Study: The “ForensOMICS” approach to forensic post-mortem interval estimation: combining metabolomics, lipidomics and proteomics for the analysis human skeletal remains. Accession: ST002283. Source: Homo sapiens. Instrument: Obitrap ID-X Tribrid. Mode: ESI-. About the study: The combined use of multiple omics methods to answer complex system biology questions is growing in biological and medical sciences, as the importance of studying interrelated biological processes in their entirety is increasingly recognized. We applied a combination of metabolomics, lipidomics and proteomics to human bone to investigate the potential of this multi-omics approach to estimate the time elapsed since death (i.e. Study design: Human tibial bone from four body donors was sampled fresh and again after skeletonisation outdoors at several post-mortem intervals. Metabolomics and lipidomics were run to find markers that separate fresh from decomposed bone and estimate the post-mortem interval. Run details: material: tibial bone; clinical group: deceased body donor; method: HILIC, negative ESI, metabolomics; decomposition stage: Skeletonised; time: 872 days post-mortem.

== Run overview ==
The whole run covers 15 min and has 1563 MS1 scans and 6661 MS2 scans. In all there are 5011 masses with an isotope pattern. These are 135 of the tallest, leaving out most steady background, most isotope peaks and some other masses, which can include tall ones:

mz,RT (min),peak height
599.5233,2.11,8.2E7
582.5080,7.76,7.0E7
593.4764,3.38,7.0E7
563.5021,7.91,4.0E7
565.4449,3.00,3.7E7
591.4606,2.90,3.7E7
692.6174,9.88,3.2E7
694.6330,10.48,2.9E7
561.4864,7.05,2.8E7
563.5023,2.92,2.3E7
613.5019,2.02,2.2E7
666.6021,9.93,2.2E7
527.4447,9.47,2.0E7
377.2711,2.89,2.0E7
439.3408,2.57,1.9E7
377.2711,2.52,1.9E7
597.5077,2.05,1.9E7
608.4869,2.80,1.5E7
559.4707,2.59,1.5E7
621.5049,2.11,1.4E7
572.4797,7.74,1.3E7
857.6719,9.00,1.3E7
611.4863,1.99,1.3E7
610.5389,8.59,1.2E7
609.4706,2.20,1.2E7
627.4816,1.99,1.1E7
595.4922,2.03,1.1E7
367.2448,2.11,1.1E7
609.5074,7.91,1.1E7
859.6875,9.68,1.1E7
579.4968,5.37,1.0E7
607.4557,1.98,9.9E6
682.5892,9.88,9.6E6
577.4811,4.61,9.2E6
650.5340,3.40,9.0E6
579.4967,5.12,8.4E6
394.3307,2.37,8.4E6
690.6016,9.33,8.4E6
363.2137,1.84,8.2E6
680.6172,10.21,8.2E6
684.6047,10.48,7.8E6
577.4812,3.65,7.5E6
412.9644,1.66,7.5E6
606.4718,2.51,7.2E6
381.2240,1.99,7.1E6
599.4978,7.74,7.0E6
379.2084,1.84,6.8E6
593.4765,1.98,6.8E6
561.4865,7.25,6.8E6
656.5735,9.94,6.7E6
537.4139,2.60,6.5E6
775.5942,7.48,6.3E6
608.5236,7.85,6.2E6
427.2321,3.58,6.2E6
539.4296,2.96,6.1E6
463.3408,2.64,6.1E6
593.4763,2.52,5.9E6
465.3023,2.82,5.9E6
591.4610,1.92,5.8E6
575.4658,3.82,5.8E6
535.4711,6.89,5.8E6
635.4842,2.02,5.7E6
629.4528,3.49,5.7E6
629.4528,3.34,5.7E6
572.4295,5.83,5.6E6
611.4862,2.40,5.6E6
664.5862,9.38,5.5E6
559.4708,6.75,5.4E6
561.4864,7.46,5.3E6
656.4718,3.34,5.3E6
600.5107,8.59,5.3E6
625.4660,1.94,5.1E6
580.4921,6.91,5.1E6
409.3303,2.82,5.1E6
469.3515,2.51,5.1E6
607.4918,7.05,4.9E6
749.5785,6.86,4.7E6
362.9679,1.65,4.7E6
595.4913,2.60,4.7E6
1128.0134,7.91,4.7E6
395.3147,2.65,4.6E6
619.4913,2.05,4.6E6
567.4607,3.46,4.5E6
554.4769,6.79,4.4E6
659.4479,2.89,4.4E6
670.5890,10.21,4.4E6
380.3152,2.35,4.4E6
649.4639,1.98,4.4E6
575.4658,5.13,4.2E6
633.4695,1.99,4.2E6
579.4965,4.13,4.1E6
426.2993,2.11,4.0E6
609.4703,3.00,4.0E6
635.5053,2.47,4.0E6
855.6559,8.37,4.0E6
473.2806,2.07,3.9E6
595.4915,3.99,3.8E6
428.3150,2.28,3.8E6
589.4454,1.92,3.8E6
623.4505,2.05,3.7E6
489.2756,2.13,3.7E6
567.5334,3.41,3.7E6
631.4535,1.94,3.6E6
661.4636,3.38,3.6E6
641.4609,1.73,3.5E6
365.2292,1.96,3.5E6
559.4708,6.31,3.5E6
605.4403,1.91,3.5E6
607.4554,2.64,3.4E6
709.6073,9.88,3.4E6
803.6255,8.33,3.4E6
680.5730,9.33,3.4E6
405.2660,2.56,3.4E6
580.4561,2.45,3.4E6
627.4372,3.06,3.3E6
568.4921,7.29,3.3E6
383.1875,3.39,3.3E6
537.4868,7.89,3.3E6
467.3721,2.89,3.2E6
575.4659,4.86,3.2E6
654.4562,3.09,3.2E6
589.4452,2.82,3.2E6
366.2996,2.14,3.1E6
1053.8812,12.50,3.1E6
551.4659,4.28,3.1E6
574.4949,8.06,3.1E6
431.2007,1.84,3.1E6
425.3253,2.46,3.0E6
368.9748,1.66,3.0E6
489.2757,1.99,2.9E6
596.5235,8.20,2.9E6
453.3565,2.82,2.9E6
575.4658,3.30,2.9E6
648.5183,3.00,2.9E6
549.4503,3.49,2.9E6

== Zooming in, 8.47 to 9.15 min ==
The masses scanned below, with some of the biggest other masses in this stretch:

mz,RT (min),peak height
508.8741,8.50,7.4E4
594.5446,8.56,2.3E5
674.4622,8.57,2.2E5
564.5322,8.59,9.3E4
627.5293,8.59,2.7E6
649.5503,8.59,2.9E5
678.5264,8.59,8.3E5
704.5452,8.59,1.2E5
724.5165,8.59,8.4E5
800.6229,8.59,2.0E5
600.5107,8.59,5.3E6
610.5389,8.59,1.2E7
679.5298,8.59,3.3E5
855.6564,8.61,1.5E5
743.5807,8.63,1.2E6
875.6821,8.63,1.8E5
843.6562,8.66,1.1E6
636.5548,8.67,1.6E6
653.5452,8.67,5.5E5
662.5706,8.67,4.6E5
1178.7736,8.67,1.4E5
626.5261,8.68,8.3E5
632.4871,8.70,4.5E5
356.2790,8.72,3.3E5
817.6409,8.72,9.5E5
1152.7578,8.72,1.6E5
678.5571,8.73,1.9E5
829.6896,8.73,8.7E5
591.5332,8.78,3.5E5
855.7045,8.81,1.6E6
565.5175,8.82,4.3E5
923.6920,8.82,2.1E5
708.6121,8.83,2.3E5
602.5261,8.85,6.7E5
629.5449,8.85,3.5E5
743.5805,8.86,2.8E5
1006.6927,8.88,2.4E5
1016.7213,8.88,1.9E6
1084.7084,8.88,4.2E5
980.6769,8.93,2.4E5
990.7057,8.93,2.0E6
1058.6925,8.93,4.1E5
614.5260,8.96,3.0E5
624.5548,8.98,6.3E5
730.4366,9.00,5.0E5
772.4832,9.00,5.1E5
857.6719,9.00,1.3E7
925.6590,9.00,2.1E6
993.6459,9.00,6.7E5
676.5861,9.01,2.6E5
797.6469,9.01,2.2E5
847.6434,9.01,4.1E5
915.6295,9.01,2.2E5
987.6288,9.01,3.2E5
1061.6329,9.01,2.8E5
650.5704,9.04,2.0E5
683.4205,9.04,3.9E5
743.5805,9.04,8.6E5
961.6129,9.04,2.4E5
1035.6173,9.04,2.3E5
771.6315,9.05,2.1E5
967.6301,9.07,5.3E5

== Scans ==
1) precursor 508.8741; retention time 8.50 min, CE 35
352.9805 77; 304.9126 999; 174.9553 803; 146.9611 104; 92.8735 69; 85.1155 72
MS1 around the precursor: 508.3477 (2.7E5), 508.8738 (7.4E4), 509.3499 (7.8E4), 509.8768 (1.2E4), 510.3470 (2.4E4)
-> Likely inorganic or metal-containing ion. Confidence 0.80. The spectrum may be mixed.

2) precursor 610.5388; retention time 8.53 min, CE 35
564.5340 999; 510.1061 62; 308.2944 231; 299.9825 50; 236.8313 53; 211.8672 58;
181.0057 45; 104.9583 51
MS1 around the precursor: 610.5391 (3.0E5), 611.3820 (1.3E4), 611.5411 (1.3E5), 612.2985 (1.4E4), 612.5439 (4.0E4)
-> Ion formula probably C37H72NO5-. Confidence 0.81.
Peak formulas, by exact mass: 564.5340: C36H70NO3- (CH2O2 lost) | 308.2944: C20H38NO-

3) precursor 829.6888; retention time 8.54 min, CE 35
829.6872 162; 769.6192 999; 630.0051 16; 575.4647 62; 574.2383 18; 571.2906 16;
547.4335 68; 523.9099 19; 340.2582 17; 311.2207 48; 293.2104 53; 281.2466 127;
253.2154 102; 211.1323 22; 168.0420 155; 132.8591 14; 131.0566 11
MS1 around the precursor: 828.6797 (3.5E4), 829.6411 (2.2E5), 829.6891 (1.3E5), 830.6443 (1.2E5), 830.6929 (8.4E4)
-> Ion formula probably C52H93O7-. This scan alone may not settle the call. Much of the strong signal is not assigned to this ion. The spectrum may be mixed.

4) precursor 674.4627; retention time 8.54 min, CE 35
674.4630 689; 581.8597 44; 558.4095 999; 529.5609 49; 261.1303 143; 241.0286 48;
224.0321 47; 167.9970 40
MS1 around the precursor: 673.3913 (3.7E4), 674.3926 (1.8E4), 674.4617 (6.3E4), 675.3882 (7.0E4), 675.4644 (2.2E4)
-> Candidate ion formulas, none certain: C32H69NO11P- 0.24.

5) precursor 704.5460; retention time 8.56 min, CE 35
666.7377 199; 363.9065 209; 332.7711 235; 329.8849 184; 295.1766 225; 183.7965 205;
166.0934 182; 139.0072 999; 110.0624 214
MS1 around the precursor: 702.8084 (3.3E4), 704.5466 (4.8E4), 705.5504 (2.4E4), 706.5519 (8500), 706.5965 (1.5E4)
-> Ion formula probably C40H75NNaO7-. This ion alone may not settle the call. Much of the strong signal is not assigned to this ion.

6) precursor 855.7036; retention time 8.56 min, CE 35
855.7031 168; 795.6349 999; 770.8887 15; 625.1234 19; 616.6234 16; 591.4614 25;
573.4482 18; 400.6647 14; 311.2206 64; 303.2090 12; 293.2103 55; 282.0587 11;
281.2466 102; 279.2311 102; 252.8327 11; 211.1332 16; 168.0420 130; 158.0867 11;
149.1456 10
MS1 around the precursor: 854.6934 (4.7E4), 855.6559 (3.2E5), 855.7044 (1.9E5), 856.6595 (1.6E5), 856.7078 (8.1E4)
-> Ion formula probably C54H93O7-. The selected precursor is its M+2 isotope peak. The spectrum may be mixed.

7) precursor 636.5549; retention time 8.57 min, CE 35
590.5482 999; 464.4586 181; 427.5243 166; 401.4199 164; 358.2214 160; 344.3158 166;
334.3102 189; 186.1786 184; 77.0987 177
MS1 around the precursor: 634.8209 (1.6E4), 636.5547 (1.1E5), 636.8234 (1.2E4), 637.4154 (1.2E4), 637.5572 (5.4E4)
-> Ion formula probably C39H74NO5-. Confidence 0.73.
Peak formulas, by exact mass: 590.5482: C38H72NO3- (CH2O2 lost) | 344.3158: C20H42NO3- | 334.3102: C22H40NO-

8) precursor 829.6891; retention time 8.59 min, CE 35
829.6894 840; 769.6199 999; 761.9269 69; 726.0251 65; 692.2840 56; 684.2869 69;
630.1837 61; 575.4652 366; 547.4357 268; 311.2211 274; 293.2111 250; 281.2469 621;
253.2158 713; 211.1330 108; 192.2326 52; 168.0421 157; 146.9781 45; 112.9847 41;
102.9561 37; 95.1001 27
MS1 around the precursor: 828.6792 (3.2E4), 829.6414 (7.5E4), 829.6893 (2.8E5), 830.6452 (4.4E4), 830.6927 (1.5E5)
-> Ion formula probably C52H93O7-. This scan alone may not settle the call. Confidence 0.78.
Peak formulas, by exact mass: 829.6894: precursor | 575.4652: C36H63O5- | 547.4357: C34H59O5- | 311.2211: C18H31O4- | 293.2111: C18H29O3- | 281.2469: C18H33O2- | 253.2158: C16H29O2- | 211.1330: C12H19O3-

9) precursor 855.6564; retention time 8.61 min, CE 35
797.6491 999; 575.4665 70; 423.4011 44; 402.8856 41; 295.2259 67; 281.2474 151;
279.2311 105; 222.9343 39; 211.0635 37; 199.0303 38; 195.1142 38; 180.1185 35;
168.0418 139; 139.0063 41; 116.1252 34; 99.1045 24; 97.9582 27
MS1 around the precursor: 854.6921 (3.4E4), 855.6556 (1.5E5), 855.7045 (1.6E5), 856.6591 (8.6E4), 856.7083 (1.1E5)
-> Ion C48H92N2O8P-, likely [M+CH3COO]- of C46H89N2O6P; structure open. Confidence 0.76. The spectrum may be mixed.
Peak formulas, by exact mass: 797.6491: C46H90N2O6P- (C2H2O2 lost) | 423.4011: C31H51- | 295.2259: C18H31O3- | 281.2474: C18H33O2- | 279.2311: C18H31O2- | 168.0418: C4H11NO4P-

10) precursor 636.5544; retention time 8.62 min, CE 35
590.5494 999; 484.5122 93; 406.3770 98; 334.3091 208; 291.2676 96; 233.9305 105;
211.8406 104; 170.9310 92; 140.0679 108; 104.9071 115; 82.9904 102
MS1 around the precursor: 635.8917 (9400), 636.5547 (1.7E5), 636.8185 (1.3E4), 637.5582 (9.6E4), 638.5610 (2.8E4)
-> Ion formula probably C39H74NO5-. Confidence 0.75.
Peak formulas, by exact mass: 590.5494: C38H72NO3- (CH2O2 lost) | 484.5122: C31H66NO2- | 334.3091: C22H40NO- | 291.2676: C20H35O-

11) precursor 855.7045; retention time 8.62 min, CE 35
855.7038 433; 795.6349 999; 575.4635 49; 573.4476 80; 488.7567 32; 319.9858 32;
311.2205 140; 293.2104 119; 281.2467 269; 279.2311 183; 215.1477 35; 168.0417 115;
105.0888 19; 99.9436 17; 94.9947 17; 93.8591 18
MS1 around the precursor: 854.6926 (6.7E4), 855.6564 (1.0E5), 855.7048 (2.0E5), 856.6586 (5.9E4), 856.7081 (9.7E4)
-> Ion formula probably C54H93O7-. The selected precursor is its M+2 isotope peak.

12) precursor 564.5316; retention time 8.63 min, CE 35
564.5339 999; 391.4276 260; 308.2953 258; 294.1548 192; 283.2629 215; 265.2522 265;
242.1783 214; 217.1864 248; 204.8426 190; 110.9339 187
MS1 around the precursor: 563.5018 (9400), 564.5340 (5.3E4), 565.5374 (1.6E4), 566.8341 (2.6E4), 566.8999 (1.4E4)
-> Elutes with scan 2, and the two masses fit one molecule, C36H71NO3, as [M+HCOO]- there and [M-H]- here. The ion is then C36H70NO3-.

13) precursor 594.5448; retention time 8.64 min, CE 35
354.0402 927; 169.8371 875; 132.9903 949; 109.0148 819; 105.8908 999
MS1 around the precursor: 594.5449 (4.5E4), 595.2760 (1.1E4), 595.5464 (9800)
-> Ion formula probably C37H72NO4-. This ion alone may not settle the call. Much of the strong signal is not assigned to this ion.

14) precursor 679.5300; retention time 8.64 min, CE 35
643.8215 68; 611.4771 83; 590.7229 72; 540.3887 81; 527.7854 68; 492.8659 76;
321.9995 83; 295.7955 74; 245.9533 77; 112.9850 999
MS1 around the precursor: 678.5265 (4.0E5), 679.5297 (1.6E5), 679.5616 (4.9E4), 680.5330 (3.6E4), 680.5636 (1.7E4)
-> Likely inorganic or metal-containing ion. Confidence 0.65.

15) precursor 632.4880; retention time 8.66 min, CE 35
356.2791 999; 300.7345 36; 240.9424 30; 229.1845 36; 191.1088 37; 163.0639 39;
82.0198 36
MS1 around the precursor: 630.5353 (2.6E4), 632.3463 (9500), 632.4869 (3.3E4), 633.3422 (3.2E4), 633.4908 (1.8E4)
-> Candidate ion formulas, none certain: C38H66NO6- 0.72. Top candidate: [M-H]- of C38H67NO6.

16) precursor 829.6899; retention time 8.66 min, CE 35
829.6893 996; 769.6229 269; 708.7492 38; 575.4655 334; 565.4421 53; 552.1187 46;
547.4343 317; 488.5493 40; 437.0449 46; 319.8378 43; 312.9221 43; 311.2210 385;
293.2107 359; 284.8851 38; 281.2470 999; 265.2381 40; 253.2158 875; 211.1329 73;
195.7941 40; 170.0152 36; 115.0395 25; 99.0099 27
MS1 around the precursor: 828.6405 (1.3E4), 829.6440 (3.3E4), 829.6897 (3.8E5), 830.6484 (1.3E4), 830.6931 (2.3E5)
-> Ion formula probably C52H93O7-.
Peak formulas, by exact mass: 829.6893: precursor | 575.4655: C36H63O5- | 565.4421: C34H61O6- | 547.4343: C34H59O5- | 311.2210: C18H31O4- | 293.2107: C18H29O3- | 281.2470: C18H33O2- | 253.2158: C16H29O2- | 211.1329: C12H19O3-

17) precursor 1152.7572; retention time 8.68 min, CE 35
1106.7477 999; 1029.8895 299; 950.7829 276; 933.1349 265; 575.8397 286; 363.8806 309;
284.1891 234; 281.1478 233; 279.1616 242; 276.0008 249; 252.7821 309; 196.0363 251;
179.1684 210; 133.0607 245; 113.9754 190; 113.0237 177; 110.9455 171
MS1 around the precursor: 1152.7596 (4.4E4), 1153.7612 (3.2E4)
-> The ion is C59H110NO20-. This scan alone may not settle the call.

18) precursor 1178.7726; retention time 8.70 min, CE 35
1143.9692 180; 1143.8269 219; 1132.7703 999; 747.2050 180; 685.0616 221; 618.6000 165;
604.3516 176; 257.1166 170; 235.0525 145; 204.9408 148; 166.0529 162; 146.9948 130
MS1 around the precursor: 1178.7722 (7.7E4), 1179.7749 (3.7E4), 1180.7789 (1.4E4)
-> The ion is C61H112NO20-. This scan alone may not settle the call. Much of the strong signal is not assigned to this ion.

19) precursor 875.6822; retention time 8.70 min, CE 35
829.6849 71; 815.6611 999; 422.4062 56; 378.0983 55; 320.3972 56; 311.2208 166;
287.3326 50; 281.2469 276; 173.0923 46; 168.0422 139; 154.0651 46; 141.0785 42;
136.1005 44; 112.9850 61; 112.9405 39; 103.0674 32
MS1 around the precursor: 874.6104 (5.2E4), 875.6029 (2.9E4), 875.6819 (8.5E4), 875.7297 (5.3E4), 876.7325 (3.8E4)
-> Likely the lipid SM 42:1;O3 (C47H95N2O7P, [M+HCOO]-). Confidence 0.77.
Peak formulas, by exact mass: 815.6611: C46H92N2O7P- (C2H4O2 lost) | 311.2208: C18H31O4- | 281.2469: C18H33O2- | 173.0923: C7H13N2O3- | 168.0422: C4H11NO4P- | 154.0651: C11H8N-

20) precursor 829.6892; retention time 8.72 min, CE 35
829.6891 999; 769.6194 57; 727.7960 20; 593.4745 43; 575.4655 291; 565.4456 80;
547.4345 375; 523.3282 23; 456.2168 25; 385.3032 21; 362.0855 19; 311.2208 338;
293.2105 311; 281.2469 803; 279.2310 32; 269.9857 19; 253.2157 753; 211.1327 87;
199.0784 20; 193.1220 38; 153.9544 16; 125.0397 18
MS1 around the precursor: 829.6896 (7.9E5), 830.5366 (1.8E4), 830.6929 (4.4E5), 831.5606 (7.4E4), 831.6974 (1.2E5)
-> Ion formula probably C52H93O7-.
Peak formulas, by exact mass: 829.6891: precursor | 593.4745: C36H65O6- | 575.4655: C36H63O5- | 565.4456: C34H61O6- | 547.4345: C34H59O5- | 311.2208: C18H31O4- | 293.2105: C18H29O3- | 281.2469: C18H33O2- | 253.2157: C16H29O2- | 211.1327: C12H19O3- | 193.1220: C12H17O2-

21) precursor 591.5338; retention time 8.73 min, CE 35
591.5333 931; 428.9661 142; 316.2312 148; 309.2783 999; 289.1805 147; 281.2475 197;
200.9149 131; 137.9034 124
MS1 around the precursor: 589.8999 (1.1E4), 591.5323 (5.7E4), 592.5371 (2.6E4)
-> Ion formula probably C38H71O4-. Confidence 0.74.
Chance of each structure for C38H72O4 [M-H]-: 3-[(Z)-icos-11-enoyl]oxyoctadecanoic acid, CCCCCCCCC=CCCCCCCCCCC(=O)OC(CCCCCCCCCCCCCCC)CC(=O)O, p=16% | 9-[(Z)-icos-11-enoyl]oxyoctadecanoic acid, CCCCCCCCC=CCCCCCCCCCC(=O)OC(CCCCCCCCC)CCCCCCCC(=O)O, p=8% | 4-[(Z)-icos-11-enoyl]oxyoctadecanoic acid, CCCCCCCCC=CCCCCCCCCCC(=O)OC(CCCCCCCCCCCCCC)CCC(=O)O, p=6% | 7-[(Z)-icos-11-enoyl]oxyoctadecanoic acid, CCCCCCCCC=CCCCCCCCCCC(=O)OC(CCCCCCCCCCC)CCCCCC(=O)O, p=6% | 12-[(Z)-icos-11-enoyl]oxyoctadecanoic acid, CCCCCCCCC=CCCCCCCCCCC(=O)OC(CCCCCC)CCCCCCCCCCC(=O)O, p=6% | other, p=58%
Peak formulas, by exact mass: 591.5333: precursor | 309.2783: C20H37O2- | 281.2475: C18H33O2-

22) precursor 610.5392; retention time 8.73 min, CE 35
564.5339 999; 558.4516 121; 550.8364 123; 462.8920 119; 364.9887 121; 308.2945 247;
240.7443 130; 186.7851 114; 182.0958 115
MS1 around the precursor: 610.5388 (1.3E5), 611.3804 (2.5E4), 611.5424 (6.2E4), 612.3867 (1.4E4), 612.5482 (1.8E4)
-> Ion formula probably C37H72NO5-. Confidence 0.77.
Peak formulas, by exact mass: 564.5339: C36H70NO3- (CH2O2 lost) | 308.2945: C20H38NO- | 182.0958: C13H12N-

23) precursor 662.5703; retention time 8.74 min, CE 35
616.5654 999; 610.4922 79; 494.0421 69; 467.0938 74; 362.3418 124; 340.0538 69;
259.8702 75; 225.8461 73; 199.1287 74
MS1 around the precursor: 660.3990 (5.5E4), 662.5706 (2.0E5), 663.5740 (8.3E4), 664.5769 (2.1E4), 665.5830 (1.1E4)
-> Ion formula probably C41H76NO5-. Confidence 0.65.
Peak formulas, by exact mass: 616.5654: C40H74NO3- (CH2O2 lost) | 362.3418: C24H44NO-

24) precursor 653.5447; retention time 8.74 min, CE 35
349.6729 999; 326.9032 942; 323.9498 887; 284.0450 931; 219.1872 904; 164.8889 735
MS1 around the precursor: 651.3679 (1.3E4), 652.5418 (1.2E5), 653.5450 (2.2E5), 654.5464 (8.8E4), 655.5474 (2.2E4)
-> Comes out with scan 7, and together they fit one molecule, C38H73NO3, as [M+HCOO]- there and [M+NO3]- here. From this scan alone: Likely inorganic or metal-containing ion. Confidence 0.65.

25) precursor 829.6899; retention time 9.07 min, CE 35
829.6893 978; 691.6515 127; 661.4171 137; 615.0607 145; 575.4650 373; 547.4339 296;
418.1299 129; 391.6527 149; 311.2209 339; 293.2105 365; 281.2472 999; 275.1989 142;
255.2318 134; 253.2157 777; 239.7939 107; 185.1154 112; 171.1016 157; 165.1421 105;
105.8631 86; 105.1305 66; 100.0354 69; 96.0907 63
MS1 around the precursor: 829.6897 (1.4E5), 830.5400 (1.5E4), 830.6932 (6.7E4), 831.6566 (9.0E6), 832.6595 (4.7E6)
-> Ion formula probably C52H93O7-.
Peak formulas, by exact mass: 829.6893: precursor | 691.6515: C45H87O4- | 575.4650: C36H63O5- | 547.4339: C34H59O5- | 311.2209: C18H31O4- | 293.2105: C18H29O3- | 281.2472: C18H33O2- | 275.1989: C18H27O2- | 255.2318: C16H31O2- | 253.2157: C16H29O2- | 171.1016: C9H15O3-

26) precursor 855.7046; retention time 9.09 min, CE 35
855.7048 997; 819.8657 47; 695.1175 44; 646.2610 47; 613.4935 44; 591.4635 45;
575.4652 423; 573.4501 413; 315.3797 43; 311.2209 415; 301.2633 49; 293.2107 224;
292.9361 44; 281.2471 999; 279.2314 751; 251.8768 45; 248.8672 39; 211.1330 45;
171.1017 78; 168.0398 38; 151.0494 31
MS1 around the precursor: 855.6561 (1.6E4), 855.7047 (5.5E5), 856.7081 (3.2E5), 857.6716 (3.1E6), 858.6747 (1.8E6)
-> Ion formula probably C54H95O7-. Confidence 0.64.
Peak formulas, by exact mass: 855.7048: precursor | 591.4635: C36H63O6- | 575.4652: C36H63O5- | 573.4501: C36H61O5- | 311.2209: C18H31O4- | 293.2107: C18H29O3- | 281.2471: C18H33O2- | 279.2314: C18H31O2- | 211.1330: C12H19O3- | 171.1017: C9H15O3-

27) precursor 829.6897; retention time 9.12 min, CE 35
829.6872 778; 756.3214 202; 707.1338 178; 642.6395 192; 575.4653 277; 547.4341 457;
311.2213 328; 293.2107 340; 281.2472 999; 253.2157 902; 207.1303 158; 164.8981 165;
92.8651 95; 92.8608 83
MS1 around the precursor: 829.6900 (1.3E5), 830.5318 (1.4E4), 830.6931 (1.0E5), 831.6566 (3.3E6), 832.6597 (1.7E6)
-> Ion formula probably C52H93O7-.
Peak formulas, by exact mass: 829.6872: precursor | 575.4653: C36H63O5- | 547.4341: C34H59O5- | 311.2213: C18H31O4- | 293.2107: C18H29O3- | 281.2472: C18H33O2- | 253.2157: C16H29O2-

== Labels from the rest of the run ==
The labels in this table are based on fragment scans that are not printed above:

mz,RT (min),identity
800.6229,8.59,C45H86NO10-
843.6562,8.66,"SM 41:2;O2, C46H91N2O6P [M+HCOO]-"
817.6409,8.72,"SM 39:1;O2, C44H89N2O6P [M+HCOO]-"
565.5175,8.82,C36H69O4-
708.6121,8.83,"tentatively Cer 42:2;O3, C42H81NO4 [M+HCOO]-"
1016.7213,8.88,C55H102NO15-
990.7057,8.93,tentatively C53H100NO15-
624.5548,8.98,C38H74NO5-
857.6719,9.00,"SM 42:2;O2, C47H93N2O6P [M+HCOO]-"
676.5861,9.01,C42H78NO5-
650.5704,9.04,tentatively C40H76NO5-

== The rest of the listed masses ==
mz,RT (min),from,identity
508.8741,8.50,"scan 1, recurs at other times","probably an inorganic or metal-containing ion (perhaps background, or a peak's tail)"
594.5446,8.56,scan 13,tentatively C37H72NO4- (the spectrum may be mixed)
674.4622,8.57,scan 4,no label
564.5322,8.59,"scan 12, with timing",probably [M-H]- of the molecule that gives 610.5389 (tentatively C36H71NO3)
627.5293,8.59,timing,probably [M+NO3]- of the molecule that gives 610.5389 (tentatively C36H71NO3)
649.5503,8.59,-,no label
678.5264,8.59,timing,probably [M+HCOO+HCOONa]- of the molecule that gives 610.5389 (tentatively C36H71NO3)
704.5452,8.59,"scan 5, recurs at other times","tentatively C40H75NNaO7- (the spectrum may be mixed) (perhaps background, or a peak's tail)"
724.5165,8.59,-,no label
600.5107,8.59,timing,probably [M+Cl]- of the molecule that gives 610.5389 (tentatively C36H71NO3)
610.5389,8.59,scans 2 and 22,"tentatively C37H72NO5-, which with 564.5322, 600.5107, 627.5293 and 678.5264 fits [M+HCOO]- of C36H71NO3"
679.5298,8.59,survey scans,probably an isotope peak of 678.5264
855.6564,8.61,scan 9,probably C46H89N2O6P [M+CH3COO]- (the spectrum may be mixed)
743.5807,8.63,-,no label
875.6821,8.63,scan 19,"likely SM 42:1;O3, C47H95N2O7P [M+HCOO]-"
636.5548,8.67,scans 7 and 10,"tentatively C39H74NO5-, which with 626.5261 and 653.5452 fits [M+HCOO]- of C38H73NO3"
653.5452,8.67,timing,probably [M+NO3]- of the molecule that gives 636.5548 (tentatively C38H73NO3)
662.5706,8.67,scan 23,tentatively C41H76NO5-
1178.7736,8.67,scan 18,probably C61H112NO20- (the spectrum may be mixed)
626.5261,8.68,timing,probably [M+Cl]- of the molecule that gives 636.5548 (tentatively C38H73NO3)
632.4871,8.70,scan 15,no label
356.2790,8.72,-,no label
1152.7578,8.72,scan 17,probably C59H110NO20-
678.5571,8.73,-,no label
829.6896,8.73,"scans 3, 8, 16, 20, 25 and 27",tentatively C52H93O7- (the spectrum may be mixed)
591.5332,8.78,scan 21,tentatively C38H71O4-
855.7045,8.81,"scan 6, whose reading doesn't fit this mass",no label
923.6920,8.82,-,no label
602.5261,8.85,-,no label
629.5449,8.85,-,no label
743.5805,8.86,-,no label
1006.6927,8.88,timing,probably [M+Cl]- of the molecule that gives 1016.7213 (C54H101NO13)
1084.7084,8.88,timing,probably [M+HCOO+HCOONa]- of the molecule that gives 1016.7213 (C54H101NO13)
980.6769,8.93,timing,probably [M+Cl]- of the molecule that gives 990.7057 (tentatively C52H99NO13)
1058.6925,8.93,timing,probably [M+HCOO+HCOONa]- of the molecule that gives 990.7057 (tentatively C52H99NO13)
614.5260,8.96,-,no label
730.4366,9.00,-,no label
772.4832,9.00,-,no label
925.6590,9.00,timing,probably [M+HCOO+HCOONa]- of the molecule that gives 857.6719 (SM 42:2;O2)
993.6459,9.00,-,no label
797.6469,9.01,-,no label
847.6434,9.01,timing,probably [M+Cl]- of the molecule that gives 857.6719 (SM 42:2;O2)
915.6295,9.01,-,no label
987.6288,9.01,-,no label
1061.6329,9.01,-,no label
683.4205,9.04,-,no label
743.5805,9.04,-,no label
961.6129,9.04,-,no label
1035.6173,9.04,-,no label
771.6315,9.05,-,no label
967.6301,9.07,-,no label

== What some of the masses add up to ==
- At 8.59 min, 5 masses probably come from one molecule, C36H71NO3: 610.5389 [M+HCOO]-, 564.5322 [M-H]-, 600.5107 [M+Cl]-, 627.5293 [M+NO3]- and 678.5264 [M+HCOO+HCOONa]-.
- At 8.67 min, 3 masses probably come from one molecule, C38H73NO3: 636.5548 [M+HCOO]-, 626.5261 [M+Cl]- and 653.5452 [M+NO3]-.
- At 8.88 min, 3 masses probably come from one molecule, C54H101NO13: 1016.7213 [M+HCOO]-, 1006.6927 [M+Cl]- and 1084.7084 [M+HCOO+HCOONa]-.
- At 8.93 min, 3 masses probably come from one molecule, C52H99NO13: 990.7057 [M+HCOO]-, 980.6769 [M+Cl]- and 1058.6925 [M+HCOO+HCOONa]-.
- At 9.00 min, 3 masses probably come from one molecule, SM 42:2;O2 (C47H93N2O6P): 857.6719 [M+HCOO]-, 847.6434 [M+Cl]- and 925.6590 [M+HCOO+HCOONa]-.